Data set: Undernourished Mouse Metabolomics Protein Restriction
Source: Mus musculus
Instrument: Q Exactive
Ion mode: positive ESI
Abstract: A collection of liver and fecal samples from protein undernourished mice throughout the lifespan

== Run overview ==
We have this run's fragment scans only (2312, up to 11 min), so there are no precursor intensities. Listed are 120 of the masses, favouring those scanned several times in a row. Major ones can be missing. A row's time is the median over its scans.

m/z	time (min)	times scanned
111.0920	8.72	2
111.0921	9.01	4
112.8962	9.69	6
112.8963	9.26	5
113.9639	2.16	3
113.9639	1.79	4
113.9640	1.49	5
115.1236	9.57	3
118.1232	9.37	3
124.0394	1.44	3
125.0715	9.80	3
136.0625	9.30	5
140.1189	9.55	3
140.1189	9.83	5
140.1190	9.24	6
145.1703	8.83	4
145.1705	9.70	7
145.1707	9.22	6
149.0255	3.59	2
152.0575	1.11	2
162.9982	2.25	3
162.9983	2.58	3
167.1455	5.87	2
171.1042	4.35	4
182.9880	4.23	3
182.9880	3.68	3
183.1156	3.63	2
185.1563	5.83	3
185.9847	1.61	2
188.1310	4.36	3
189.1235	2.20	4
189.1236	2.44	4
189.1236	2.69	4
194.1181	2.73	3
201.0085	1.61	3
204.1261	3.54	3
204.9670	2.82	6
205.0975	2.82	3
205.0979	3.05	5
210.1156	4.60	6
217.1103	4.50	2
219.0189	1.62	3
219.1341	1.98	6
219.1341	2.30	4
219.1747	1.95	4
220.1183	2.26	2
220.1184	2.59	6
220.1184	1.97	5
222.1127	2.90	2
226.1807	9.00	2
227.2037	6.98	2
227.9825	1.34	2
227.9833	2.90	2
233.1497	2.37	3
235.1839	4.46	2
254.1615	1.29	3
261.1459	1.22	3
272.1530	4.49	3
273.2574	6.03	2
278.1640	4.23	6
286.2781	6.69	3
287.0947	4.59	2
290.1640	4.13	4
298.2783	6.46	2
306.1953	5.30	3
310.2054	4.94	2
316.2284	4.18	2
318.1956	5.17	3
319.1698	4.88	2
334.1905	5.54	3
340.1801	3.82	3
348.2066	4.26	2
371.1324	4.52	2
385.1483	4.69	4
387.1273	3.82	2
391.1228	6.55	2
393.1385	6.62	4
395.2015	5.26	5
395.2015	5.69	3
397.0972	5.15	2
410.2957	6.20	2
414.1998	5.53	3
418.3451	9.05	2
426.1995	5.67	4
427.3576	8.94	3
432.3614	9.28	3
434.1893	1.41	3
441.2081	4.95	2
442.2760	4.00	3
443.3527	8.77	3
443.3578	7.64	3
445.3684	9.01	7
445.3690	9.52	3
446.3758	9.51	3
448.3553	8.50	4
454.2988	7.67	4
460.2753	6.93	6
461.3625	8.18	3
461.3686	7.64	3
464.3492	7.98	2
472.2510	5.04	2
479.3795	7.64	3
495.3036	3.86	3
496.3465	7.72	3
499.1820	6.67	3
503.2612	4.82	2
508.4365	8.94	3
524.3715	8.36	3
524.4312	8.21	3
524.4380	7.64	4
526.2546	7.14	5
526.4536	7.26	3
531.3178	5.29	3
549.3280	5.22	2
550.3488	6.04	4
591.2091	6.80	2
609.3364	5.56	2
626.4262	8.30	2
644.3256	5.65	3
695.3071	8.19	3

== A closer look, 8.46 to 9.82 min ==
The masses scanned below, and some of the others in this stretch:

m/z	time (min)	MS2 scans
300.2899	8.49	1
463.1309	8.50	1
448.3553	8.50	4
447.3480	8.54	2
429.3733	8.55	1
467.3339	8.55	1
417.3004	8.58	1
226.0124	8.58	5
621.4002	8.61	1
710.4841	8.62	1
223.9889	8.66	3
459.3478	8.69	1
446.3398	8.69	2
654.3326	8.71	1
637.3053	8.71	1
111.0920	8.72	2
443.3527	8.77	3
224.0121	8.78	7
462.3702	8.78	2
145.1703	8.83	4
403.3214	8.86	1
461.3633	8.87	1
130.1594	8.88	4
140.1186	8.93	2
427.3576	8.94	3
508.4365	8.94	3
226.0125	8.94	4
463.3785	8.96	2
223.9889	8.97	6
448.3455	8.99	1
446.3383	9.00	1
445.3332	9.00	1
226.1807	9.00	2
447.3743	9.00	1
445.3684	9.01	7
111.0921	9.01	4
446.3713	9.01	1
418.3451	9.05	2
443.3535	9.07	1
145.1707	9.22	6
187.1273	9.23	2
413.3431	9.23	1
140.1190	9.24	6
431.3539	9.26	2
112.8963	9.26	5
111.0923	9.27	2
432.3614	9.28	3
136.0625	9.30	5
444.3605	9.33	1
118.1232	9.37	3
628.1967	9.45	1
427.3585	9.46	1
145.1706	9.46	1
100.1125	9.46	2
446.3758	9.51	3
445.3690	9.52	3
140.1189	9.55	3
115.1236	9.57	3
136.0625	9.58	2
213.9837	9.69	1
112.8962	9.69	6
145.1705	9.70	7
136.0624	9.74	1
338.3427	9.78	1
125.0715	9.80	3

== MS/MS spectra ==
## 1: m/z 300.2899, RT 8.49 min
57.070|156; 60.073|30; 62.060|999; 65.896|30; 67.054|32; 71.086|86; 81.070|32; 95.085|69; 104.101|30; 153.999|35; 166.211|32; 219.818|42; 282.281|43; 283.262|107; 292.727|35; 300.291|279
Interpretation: [M+H]+ of Palmitoylethanolamide (C18H37NO2); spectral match. CCCCCCCCCCCCCCCC(=O)NCCO Chain, branch and double-bond positions are not determined. Compound class: Carboximidic acids and derivatives.
Peaks:
300.291: precursor
283.262: C18H35O2+ (NH3 lost)
282.281: C18H36NO+ (H2O lost)
95.085: C7H11+
81.070: C6H9+
71.086: C5H11+
67.054: C5H7+
62.060: C2H8NO+
57.070: C4H9+

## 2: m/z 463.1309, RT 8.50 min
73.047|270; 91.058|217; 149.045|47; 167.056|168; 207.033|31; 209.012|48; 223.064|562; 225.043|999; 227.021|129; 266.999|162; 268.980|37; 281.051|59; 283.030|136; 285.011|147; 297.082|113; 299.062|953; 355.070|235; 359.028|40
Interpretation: Reads as siloxane background ion.

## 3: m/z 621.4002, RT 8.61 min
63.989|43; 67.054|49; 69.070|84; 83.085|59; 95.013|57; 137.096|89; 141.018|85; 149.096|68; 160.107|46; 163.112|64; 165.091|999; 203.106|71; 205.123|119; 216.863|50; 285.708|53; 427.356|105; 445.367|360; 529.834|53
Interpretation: Ion formula C35H57O9+; adduct and structure open. Class: Prenol lipids.
Peaks:
445.367: C29H49O3+
427.356: C29H47O2+
205.123: C13H17O2+
203.106: C13H15O2+
165.091: C10H13O2+
163.112: C11H15O+
149.096: C10H13O+
141.018: C6H5O4+
137.096: C9H13O+
95.013: C5H3O2+
83.085: C6H11+
69.070: C5H9+
67.054: C5H7+

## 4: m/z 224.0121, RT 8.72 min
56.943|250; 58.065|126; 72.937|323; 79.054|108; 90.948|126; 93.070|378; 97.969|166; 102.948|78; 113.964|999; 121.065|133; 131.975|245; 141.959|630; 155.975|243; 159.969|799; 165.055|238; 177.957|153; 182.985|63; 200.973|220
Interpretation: Reads as inorganic or metal-containing ion.

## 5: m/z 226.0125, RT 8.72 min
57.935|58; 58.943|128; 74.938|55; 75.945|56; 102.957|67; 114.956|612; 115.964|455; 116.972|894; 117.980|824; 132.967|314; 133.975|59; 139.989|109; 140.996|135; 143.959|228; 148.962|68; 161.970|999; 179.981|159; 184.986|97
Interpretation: Reads as inorganic or metal-containing ion.

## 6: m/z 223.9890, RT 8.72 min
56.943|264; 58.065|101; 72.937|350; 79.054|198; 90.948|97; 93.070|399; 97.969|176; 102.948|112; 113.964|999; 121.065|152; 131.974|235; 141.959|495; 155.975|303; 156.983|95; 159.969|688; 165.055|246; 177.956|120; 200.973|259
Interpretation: Reads as inorganic or metal-containing ion.

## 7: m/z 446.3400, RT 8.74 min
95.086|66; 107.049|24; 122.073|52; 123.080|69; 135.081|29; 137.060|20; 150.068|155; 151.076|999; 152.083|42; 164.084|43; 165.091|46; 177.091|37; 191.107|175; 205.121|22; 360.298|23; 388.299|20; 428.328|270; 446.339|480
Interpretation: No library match. Formula candidates: C26H44N3O3+, score 0.60. If right, neutral C26H43N3O3, [M+H]+. If C26H44N3O3+: fragment formulas: 428.328 C26H42N3O2+, 191.107 C12H15O2+, 165.091 C10H13O2+, 151.076 C9H11O2+, 150.068 C7H8N3O+, 123.080 C8H11O+, 95.086 C7H11+. Losses from the precursor: H2O to 428.328.

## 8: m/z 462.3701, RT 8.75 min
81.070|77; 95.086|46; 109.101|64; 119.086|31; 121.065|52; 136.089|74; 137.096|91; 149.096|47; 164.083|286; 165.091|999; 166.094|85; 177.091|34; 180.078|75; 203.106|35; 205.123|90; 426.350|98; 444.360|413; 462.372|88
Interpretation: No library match. Formula candidates: C27H48N3O3+, score 0.70; C25H53NO4P+, score 0.12. If right, neutral C27H47N3O3, [M+H]+. If C27H48N3O3+: fragments: 444.360 C27H46N3O2+, 426.350 C27H44N3O+, 205.123 C13H17O2+, 165.091 C10H13O2+, 149.096 C10H13O+, 137.096 C9H13O+, 121.065 C8H9O+, 109.101 C8H13+, 95.086 C7H11+, 81.070 C6H9+. Losses from the precursor: H2O to 444.360.

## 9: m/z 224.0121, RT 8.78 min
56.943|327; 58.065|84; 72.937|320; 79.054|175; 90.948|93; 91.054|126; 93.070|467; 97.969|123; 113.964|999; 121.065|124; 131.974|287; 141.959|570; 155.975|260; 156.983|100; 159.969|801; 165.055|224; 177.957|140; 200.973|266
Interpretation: Reads as inorganic or metal-containing ion.

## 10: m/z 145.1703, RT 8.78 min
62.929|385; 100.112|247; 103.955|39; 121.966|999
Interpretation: Likely formula C8H20N2 ([M+H]+, ion C8H21N2+). Some main peaks are unassigned, so the spectrum may be mixed.

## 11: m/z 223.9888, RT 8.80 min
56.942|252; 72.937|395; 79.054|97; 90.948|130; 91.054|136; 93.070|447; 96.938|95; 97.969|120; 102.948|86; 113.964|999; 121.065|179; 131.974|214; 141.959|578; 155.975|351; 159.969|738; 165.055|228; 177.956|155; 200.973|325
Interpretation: Reads as inorganic or metal-containing ion.

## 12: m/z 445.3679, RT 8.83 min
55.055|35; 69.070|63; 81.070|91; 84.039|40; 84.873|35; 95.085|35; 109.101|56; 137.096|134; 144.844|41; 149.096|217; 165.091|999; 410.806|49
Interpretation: Likely formula C29H48O3 ([M+H]+, ion C29H49O3+). This scan alone may not settle the call.
Structure candidates for C29H48O3 [M+H]+, most likely first:
Cc1c(C)c2c(c(C)c1O)CCC(C)(CCCC(C)CCCC(C)CCCC(C)C=O)O2 (in silico), p=7%
Cc1c(C)c2c(c(C)c1O)CCC(C)(CCCC(C)CCCC(C)CCCC1(C)CO1)O2 (in silico), p=3%
Cc1c(C)c2c(c(C)c1O)CC(=O)C(C)(CCCC(C)CCCC(C)CCCC(C)C)O2, p=3%
other, p=87%
Peaks:
165.091: C10H13O2+
149.096: C10H13O+
137.096: C9H13O+
109.101: C8H13+
81.070: C6H9+
69.070: C5H9+

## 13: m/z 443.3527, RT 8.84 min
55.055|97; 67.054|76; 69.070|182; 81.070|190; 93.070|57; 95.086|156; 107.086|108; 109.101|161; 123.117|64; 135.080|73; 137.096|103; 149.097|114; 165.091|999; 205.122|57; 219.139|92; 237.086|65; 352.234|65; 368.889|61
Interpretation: Ion formula C29H47O3+; adduct and structure open. This scan alone may not settle the call.
Peaks:
219.139: C14H19O2+
205.122: C13H17O2+
165.091: C10H13O2+
149.097: C10H13O+
137.096: C9H13O+
135.080: C9H11O+
123.117: C9H15+
109.101: C8H13+
107.086: C8H11+
95.086: C7H11+
93.070: C7H9+
81.070: C6H9+
69.070: C5H9+
67.054: C5H7+
55.055: C4H7+

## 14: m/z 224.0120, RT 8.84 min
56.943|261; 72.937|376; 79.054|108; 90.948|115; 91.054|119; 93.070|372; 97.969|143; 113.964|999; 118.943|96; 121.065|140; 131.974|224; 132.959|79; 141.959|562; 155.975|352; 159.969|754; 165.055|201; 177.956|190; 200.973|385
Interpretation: Reads as inorganic or metal-containing ion.

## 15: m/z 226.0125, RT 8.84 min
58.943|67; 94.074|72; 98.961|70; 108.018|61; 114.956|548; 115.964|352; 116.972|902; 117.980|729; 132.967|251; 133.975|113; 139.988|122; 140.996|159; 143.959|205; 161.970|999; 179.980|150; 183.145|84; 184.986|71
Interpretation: Reads as inorganic or metal-containing ion.

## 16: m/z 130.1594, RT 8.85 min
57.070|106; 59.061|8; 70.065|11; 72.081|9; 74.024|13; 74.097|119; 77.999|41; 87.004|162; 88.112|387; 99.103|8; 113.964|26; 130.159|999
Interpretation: Ion formula C8H20N+; adduct and structure open. Class: Organonitrogen compounds. This scan alone may not settle the call.
Peaks:
130.159: precursor
88.112: C5H14N+ (C3H6 lost)
74.097: C4H12N+ (C4H8 lost)
57.070: C4H9+ (C4H11N lost)

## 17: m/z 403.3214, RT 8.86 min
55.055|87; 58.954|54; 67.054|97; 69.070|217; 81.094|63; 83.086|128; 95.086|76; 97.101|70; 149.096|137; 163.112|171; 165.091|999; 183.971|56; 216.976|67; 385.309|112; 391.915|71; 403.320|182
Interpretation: Ion formula C26H43O3+; adduct and structure open.
Peaks:
403.320: precursor
385.309: C26H41O2+ (H2O lost)
165.091: C10H13O2+
163.112: C11H15O+
149.096: C10H13O+
97.101: C7H13+
95.086: C7H11+
83.086: C6H11+
69.070: C5H9+
67.054: C5H7+
55.055: C4H7+

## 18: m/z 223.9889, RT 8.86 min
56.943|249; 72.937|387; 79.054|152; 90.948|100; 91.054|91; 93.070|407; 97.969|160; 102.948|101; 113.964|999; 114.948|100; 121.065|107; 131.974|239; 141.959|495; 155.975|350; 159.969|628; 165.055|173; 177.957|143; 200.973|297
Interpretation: Reads as inorganic or metal-containing ion.

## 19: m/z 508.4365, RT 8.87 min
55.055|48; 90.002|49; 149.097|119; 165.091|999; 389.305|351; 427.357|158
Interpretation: Likely formula C31H54O4 ([M+NH4]+, ion C31H58NO4+).
Peaks:
427.357: C29H47O2+
165.091: C10H13O2+
149.097: C10H13O+
55.055: C4H7+

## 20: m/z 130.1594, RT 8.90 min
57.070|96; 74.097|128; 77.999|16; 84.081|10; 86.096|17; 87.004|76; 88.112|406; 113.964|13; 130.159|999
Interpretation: Ion formula C8H20N+; adduct and structure open. Class: Organonitrogen compounds. This scan alone may not settle the call.
Peaks:
130.159: precursor
88.112: C5H14N+ (C3H6 lost)
86.096: C5H12N+ (C3H8 lost)
74.097: C4H12N+ (C4H8 lost)
57.070: C4H9+ (C4H11N lost)

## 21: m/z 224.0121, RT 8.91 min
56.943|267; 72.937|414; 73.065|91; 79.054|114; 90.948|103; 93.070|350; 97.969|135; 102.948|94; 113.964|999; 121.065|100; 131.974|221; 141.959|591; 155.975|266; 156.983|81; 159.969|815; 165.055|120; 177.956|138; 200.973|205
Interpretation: Reads as inorganic or metal-containing ion.

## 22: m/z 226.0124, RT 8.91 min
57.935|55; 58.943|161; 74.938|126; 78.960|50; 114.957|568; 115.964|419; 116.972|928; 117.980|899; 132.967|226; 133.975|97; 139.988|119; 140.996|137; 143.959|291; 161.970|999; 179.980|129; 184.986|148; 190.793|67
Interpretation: Reads as inorganic or metal-containing ion.

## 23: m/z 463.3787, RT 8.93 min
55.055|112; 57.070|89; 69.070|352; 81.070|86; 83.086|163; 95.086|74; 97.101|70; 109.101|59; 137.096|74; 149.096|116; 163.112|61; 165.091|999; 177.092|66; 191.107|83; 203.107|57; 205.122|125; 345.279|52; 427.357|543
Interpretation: Tentatively Cc1c(C)c2c(c(C)c1O)CCC(C)(CCCC(C)CCCC(C)(O)CCCC(C)(C)O)O2 or a related isomer (C29H50O4, [M+H]+). Class: Prenol lipids.
Structure candidates for C29H50O4 [M+H]+, most likely first:
Cc1c(C)c2c(c(C)c1O)CCC(C)(CCCC(C)CCCC(C)(O)CCCC(C)(C)O)O2, p=15%
Cc1c(C)c2c(c(C)c1O)CCC(C)(CCCC(C)CC(O)CC(C)CCCC(C)(C)O)O2, p=5%
other, p=80%
Peaks:
427.357: C29H47O2+ (2 H2O lost)
345.279: C23H37O2+
205.122: C13H17O2+
203.107: C13H15O2+
191.107: C12H15O2+
177.092: C11H13O2+
165.091: C10H13O2+
163.112: C11H15O+
149.096: C10H13O+
137.096: C9H13O+
109.101: C8H13+
97.101: C7H13+
95.086: C7H11+
83.086: C6H11+
81.070: C6H9+
69.070: C5H9+
57.070: C4H9+
55.055: C4H7+

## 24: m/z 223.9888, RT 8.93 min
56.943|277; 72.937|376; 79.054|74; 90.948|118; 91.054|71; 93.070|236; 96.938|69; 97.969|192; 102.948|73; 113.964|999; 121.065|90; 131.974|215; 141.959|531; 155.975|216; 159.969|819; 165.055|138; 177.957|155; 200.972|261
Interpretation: Reads as inorganic or metal-containing ion.

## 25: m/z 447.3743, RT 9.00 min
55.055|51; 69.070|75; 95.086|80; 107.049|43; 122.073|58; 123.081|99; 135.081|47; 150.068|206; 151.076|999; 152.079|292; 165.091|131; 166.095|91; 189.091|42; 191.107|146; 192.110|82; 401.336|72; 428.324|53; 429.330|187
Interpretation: Tentative composition C29H49O3+. The selected precursor is its M+2 isotope peak.

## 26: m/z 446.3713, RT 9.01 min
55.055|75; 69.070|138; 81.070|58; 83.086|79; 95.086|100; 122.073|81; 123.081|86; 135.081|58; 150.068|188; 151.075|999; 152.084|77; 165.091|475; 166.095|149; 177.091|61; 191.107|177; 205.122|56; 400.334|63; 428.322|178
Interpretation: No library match. No formula scored well. By mass alone: 83.086 C6H11+, 69.070 C5H9+, 55.055 C4H7+.

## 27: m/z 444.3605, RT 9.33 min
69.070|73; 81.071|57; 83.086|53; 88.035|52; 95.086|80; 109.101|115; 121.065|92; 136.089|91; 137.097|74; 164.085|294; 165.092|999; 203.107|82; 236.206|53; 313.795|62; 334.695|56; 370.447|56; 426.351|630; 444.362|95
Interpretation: C27H46N3O2+ fits the precursor's mass; [M+H]+ of C27H45N3O2. Structure not assigned.
Peaks:
444.362: precursor
426.351: C27H44N3O+ (H2O lost)
203.107: C13H15O2+
165.092: C10H13O2+
137.097: C9H13O+
121.065: C8H9O+
109.101: C8H13+
95.086: C7H11+
83.086: C6H11+
81.071: C6H9+
69.070: C5H9+

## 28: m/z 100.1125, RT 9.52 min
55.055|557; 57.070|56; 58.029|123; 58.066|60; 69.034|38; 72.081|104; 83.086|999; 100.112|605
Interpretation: Ion formula C6H14N+; adduct and structure open. Class: Organonitrogen compounds.
Peaks:
100.112: precursor
83.086: C6H11+ (NH3 lost)
72.081: C4H10N+ (C2H4 lost)
58.066: C3H8N+ (C3H6 lost)
57.070: C4H9+ (C2H5N lost)
55.055: C4H7+ (C2H7N lost)

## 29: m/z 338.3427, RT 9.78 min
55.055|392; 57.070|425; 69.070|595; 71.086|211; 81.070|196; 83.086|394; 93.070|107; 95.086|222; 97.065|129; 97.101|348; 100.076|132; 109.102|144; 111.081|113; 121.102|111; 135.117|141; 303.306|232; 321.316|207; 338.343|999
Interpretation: [M+H]+ of FA 22:1 amide, C22H43NO.
Peaks:
338.343: precursor
321.316: C22H41O+ (NH3 lost)
303.306: C22H39+ (H2O + NH3 lost)
135.117: C10H15+
121.102: C9H13+
111.081: C7H11O+
109.102: C8H13+
100.076: C5H10NO+
97.101: C7H13+
97.065: C6H9O+
95.086: C7H11+
93.070: C7H9+
83.086: C6H11+
81.070: C6H9+
71.086: C5H11+
69.070: C5H9+
57.070: C4H9+
55.055: C4H7+

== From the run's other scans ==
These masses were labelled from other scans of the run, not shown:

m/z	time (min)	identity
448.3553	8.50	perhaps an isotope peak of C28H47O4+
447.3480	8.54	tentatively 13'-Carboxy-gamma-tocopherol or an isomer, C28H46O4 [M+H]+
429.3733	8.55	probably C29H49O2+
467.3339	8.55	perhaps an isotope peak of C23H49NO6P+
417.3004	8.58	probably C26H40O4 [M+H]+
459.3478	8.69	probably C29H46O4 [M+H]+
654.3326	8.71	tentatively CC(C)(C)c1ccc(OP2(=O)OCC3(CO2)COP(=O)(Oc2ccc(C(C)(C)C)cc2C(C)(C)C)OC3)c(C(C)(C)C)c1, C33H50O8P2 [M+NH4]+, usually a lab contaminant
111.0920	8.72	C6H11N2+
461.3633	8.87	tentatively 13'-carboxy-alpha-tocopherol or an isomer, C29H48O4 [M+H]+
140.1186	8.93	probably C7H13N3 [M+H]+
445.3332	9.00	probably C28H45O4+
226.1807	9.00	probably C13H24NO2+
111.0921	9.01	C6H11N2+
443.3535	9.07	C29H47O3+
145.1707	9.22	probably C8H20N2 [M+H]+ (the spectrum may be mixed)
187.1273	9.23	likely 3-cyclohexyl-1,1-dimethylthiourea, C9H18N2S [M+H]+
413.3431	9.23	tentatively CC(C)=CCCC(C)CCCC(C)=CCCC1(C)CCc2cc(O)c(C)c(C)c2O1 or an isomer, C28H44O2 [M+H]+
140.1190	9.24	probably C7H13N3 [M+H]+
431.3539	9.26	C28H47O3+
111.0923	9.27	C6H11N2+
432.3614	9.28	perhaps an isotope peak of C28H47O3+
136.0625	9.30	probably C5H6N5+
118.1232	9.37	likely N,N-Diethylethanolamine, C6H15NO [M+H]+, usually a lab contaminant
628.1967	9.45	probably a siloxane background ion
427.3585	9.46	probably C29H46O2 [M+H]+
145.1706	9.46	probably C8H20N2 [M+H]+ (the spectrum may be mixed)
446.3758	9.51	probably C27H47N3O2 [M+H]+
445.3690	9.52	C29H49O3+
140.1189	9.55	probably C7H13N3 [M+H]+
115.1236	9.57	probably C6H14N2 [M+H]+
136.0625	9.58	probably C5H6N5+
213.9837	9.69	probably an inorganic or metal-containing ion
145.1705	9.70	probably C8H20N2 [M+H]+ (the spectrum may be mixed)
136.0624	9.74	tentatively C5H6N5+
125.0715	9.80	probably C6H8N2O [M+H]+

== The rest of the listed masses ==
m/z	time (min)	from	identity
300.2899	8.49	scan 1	putatively Palmitoylethanolamide or an isomer, C18H37NO2 [M+H]+
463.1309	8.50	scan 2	probably a siloxane background ion
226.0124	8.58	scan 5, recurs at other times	probably an inorganic or metal-containing ion (perhaps background, or a peak's tail)
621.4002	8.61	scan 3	C35H57O9+
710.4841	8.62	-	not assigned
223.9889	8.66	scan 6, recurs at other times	probably an inorganic or metal-containing ion (perhaps background, or a peak's tail)
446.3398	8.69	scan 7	not assigned
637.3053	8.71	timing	probably [M+H]+ of the molecule that gives 654.3326 (C33H50O8P2), usually a lab contaminant
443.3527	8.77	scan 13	probably C29H47O3+
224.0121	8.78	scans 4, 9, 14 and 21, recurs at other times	probably an inorganic or metal-containing ion (perhaps background, or a peak's tail)
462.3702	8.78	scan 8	not assigned
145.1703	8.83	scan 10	probably C8H20N2 [M+H]+ (the spectrum may be mixed)
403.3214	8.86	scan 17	C26H43O3+
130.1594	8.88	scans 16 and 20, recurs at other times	probably C8H20N+ (perhaps background, or a peak's tail)
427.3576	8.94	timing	probably [M+H-2H2O]+ of the molecule that gives 463.3785 (C29H50O4)
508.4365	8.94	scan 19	probably C31H54O4 [M+NH4]+
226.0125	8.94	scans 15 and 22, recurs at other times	probably an inorganic or metal-containing ion (perhaps background, or a peak's tail)
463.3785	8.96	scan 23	tentatively Cc1c(C)c2c(c(C)c1O)CCC(C)(CCCC(C)CCCC(C)(O)CCCC(C)(C)O)O2 or an isomer, C29H50O4 [M+H]+
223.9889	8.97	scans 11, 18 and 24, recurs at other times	probably an inorganic or metal-containing ion (perhaps background, or a peak's tail)
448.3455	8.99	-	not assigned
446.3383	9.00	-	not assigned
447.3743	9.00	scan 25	perhaps an isotope peak of C29H49O3+
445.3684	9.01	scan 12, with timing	probably [M+H-H2O]+ of the molecule that gives 463.3785 (C29H50O4)
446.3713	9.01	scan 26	not assigned
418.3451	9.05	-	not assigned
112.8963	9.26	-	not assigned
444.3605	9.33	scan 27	probably C27H45N3O2 [M+H]+
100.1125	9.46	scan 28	C6H14N+
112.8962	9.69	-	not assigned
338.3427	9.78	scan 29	FA 22:1 amide, C22H43NO [M+H]+, usually a lab contaminant

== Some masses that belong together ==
- At 8.71 min, 2 masses probably come from one molecule, tentatively CC(C)(C)c1ccc(OP2(=O)OCC3(CO2)COP(=O)(Oc2ccc(C(C)(C)C)cc2C(C)(C)C)OC3)c(C(C)(C)C)c1 (C33H50O8P2), usually a lab contaminant: 654.3326 [M+NH4]+ and 637.3053 [M+H]+.
- At 8.96 min, 3 masses probably come from one molecule, tentatively Cc1c(C)c2c(c(C)c1O)CCC(C)(CCCC(C)CCCC(C)(O)CCCC(C)(C)O)O2 or an isomer (C29H50O4): 463.3785 [M+H]+, 445.3684 [M+H-H2O]+ and 427.3576 [M+H-2H2O]+.